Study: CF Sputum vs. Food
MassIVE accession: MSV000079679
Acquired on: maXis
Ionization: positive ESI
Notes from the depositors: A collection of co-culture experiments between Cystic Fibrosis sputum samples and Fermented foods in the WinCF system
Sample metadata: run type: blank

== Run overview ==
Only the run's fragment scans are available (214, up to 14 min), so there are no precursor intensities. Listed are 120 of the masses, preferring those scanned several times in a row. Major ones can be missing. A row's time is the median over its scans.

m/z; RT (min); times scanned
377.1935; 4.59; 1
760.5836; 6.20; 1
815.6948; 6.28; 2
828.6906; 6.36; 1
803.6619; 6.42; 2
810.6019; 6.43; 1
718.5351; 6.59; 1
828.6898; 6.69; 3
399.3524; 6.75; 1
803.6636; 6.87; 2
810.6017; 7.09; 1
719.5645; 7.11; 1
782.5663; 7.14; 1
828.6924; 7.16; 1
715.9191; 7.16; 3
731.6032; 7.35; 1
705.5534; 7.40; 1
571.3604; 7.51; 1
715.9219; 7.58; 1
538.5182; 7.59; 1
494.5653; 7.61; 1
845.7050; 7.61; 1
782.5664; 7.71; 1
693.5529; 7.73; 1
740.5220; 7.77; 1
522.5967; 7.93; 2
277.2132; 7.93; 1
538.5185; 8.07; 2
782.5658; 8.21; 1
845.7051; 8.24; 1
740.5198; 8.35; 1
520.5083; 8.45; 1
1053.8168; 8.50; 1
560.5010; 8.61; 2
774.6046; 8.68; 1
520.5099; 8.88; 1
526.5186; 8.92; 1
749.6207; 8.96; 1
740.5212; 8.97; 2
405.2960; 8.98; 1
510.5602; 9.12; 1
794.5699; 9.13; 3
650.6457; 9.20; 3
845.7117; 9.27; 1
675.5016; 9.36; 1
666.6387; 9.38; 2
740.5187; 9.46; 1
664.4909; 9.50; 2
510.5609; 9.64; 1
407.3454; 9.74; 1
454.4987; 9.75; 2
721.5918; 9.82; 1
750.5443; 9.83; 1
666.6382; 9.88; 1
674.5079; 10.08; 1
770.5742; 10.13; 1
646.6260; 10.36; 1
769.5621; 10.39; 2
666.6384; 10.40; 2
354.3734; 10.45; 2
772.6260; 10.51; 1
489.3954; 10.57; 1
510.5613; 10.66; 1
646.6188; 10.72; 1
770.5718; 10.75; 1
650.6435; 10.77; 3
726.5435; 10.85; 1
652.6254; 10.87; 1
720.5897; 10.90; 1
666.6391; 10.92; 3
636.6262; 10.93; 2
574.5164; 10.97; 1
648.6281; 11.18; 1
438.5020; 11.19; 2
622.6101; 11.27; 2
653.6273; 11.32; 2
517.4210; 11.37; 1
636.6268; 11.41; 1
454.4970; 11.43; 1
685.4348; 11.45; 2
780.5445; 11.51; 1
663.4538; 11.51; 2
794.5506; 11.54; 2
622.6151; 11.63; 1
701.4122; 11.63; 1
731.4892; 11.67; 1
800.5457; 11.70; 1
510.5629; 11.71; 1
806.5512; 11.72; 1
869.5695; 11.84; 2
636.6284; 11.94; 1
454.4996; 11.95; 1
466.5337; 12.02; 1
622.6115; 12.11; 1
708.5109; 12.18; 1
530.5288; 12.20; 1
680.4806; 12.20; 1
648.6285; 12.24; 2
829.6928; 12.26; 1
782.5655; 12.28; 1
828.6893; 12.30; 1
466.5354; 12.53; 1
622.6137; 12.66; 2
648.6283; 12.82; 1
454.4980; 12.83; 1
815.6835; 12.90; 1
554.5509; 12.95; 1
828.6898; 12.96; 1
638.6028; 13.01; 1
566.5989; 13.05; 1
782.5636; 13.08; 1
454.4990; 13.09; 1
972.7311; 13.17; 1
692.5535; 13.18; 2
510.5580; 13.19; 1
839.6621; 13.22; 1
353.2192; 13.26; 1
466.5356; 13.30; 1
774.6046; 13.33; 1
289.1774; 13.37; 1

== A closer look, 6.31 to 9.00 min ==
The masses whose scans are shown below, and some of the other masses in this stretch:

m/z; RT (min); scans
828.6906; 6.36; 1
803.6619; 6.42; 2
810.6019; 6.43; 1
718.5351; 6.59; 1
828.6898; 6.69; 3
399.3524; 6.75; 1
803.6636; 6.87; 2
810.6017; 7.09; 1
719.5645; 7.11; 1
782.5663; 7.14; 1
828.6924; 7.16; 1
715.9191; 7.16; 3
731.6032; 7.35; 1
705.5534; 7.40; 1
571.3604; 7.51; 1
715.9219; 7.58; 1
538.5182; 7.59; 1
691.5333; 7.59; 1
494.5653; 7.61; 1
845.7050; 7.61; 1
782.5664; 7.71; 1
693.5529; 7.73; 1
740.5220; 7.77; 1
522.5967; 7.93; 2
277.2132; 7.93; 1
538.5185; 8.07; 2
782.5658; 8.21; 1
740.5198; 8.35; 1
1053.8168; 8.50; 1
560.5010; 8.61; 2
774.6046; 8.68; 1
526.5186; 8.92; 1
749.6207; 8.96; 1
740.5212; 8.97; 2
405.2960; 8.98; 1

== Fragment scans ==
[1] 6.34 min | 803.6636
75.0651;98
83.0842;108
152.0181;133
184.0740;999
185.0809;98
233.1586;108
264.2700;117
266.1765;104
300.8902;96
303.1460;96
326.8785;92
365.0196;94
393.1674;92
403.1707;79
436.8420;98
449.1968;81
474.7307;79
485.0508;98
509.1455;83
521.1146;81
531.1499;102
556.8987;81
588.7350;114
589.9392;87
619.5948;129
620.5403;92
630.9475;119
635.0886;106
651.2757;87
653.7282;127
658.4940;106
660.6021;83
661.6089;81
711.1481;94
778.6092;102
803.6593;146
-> A weak lead: SM 40:0;O4, C45H93N2O8P, [M+H-H2O]+.

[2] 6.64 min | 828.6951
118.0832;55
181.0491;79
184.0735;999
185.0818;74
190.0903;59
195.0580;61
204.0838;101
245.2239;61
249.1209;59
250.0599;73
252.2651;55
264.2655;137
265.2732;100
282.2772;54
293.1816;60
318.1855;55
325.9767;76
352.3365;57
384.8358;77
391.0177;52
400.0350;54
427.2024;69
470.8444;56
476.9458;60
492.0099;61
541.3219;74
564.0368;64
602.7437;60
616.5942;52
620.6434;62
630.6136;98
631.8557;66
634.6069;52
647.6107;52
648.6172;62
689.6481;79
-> Ion formula probably C47H95N3O6P+.

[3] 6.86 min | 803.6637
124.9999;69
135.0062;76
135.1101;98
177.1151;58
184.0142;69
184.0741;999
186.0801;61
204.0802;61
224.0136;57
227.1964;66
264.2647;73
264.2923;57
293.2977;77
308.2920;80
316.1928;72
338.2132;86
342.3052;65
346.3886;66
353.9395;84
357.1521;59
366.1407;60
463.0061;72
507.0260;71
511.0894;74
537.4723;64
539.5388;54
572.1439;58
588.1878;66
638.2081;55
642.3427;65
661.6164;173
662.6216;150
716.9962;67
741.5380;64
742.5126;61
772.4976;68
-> Probably SM 40:1;O3, C45H91N2O7P, as [M+H]+.

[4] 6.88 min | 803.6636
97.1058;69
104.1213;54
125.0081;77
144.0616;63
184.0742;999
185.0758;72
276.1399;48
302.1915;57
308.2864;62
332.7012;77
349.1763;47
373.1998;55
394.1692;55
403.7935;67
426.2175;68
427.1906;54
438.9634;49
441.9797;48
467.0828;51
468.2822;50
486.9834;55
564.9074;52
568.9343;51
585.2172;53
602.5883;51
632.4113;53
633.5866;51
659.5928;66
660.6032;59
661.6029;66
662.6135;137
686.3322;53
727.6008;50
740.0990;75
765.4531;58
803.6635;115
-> Ion formula probably C45H92N2O7P+.

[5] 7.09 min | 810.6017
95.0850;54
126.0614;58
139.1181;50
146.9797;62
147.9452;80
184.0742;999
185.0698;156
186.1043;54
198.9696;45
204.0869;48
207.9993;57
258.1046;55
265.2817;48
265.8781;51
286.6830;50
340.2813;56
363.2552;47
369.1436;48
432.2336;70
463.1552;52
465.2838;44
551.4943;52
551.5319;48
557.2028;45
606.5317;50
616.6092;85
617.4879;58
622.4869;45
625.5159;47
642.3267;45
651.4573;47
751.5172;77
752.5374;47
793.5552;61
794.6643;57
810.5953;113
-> Probably PC 38:4, C46H84NO8P, as [M+H]+.

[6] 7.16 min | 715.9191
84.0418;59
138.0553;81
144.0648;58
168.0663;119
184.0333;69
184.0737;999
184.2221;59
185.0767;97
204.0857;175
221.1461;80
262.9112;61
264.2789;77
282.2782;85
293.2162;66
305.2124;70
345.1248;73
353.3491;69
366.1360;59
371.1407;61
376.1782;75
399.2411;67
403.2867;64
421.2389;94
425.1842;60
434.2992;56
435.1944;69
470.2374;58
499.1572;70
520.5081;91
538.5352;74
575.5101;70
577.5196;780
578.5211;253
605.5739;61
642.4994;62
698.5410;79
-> Low-mass fragments fit 168.0663 C8H10NO3+, 138.0553 C7H8NO2+. No formula scored well. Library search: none.

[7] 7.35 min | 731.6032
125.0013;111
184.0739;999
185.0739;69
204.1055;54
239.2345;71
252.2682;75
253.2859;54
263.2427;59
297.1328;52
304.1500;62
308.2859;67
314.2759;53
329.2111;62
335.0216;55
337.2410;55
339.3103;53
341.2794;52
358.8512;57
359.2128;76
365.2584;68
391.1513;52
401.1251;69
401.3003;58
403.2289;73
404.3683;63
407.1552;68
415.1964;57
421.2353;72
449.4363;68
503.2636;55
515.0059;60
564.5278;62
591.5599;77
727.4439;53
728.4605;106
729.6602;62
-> Lipid: SM 36:1;O2 (C41H83N2O6P, [M+H]+).

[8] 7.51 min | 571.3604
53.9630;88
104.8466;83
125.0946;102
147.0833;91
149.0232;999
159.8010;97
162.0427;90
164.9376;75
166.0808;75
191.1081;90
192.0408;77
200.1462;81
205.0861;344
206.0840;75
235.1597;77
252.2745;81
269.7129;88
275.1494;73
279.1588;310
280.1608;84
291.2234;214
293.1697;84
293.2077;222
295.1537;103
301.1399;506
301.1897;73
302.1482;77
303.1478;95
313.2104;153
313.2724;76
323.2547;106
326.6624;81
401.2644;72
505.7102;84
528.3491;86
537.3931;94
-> Ion formula probably C32H52NaO7+.

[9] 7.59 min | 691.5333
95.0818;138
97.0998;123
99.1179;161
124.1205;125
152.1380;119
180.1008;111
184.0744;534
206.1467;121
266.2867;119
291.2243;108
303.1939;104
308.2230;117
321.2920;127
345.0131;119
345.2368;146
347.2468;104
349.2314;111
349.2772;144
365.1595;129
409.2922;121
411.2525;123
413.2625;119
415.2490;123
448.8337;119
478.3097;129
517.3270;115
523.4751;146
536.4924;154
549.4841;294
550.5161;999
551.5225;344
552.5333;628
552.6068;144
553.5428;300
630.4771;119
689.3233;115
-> Precursor loses C2H8NO4P to 550.5161. No formula scored well. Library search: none.

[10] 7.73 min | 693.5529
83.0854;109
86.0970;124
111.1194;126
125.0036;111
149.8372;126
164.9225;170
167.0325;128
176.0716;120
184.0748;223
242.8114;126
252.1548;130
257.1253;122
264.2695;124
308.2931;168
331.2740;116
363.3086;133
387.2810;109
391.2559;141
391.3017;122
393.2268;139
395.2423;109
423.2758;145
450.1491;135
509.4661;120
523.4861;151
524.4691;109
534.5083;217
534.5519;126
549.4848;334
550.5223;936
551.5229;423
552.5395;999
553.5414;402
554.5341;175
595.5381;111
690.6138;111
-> Low-mass fragments fit 86.0970 C5H12N+, 83.0854 C6H11+. No formula scored well. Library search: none.

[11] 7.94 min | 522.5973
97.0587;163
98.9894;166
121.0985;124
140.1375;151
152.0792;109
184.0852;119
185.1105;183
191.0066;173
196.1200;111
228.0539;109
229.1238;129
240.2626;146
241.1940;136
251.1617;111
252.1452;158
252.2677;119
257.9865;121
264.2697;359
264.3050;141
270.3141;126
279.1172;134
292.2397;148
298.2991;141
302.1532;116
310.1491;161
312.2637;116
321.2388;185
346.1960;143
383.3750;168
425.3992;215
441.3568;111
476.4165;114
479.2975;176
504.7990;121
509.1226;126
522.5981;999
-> Ion formula probably C36H76N+. Much of the strong signal is not assigned to this ion.

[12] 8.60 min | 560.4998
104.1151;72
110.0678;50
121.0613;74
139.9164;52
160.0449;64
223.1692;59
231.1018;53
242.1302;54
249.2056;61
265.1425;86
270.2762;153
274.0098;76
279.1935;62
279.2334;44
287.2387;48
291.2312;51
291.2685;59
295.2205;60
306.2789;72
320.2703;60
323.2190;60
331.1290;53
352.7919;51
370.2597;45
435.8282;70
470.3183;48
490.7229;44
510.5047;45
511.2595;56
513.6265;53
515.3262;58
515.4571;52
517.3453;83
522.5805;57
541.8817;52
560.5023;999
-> Ion formula probably C34H67NNaO3+. Another ion of the same compound would help confirm this.

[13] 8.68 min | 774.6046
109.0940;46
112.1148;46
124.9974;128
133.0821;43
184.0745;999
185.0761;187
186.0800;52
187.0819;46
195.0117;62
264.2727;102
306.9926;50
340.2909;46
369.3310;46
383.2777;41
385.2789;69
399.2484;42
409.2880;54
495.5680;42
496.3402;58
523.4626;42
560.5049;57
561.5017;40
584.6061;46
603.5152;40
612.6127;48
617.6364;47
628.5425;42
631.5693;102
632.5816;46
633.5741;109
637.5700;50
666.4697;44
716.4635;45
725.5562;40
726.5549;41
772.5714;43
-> Level 3: PC 35:1 | C43H84NO8P | [M+H]+.

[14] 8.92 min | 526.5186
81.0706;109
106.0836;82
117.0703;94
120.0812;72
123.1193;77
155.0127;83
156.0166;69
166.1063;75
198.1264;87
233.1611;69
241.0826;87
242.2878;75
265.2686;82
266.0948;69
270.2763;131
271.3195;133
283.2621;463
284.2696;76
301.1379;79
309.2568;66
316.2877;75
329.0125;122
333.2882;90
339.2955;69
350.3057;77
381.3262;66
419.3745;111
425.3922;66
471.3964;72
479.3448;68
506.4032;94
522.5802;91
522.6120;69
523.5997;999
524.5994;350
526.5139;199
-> Low-mass fragments fit 120.0812 C8H10N+, 117.0703 C9H9+, 81.0706 C6H9+. No formula scored well. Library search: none.

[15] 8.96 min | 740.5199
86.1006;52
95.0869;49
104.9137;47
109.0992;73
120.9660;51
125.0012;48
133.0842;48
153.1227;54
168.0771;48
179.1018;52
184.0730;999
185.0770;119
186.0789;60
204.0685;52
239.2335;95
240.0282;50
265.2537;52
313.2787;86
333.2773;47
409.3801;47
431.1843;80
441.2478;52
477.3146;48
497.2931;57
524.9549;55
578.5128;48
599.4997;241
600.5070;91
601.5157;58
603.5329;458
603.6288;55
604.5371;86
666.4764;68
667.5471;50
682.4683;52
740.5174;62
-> Ion formula probably C41H75NO8P+.

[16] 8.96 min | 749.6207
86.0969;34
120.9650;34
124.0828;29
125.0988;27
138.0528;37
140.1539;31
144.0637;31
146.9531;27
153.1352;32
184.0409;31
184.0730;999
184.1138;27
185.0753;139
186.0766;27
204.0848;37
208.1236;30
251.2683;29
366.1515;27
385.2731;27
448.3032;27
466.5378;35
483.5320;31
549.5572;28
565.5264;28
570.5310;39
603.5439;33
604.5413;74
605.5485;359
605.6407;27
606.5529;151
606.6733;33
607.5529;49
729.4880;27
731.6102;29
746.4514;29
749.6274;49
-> Ion formula probably C41H86N2O7P+. A better scan would help confirm this.

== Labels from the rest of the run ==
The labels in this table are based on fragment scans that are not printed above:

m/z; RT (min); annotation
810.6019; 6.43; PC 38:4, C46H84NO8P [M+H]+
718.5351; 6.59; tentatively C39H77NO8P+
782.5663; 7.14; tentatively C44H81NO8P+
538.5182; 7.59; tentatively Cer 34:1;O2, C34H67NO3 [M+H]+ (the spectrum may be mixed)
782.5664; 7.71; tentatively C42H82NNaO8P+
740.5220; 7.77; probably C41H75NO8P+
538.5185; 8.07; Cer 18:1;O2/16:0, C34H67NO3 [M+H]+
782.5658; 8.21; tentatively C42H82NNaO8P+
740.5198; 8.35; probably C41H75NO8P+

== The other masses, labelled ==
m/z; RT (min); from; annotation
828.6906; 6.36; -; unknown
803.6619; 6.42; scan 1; tentatively SM 40:0;O4, C45H93N2O8P [M+H-H2O]+
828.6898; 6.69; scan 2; tentatively C47H95N3O6P+
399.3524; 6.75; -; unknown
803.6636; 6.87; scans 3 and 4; likely SM 40:1;O3, C45H91N2O7P [M+H]+
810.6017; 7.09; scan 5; likely PC 38:4, C46H84NO8P [M+H]+
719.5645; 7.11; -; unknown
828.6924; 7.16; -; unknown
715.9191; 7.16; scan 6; unknown
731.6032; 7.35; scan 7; SM 36:1;O2, C41H83N2O6P [M+H]+
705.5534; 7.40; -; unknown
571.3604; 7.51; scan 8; tentatively C32H52NaO7+
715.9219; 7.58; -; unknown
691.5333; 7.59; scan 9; unknown
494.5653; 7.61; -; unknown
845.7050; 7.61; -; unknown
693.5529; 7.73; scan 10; unknown
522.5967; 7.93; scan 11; tentatively C36H76N+ (the spectrum may be mixed)
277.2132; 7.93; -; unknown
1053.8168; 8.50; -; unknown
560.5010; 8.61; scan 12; tentatively C34H67NNaO3+
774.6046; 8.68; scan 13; PC 35:1, C43H84NO8P [M+H]+
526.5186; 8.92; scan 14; unknown
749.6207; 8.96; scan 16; tentatively C41H86N2O7P+
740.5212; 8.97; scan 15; tentatively C41H75NO8P+
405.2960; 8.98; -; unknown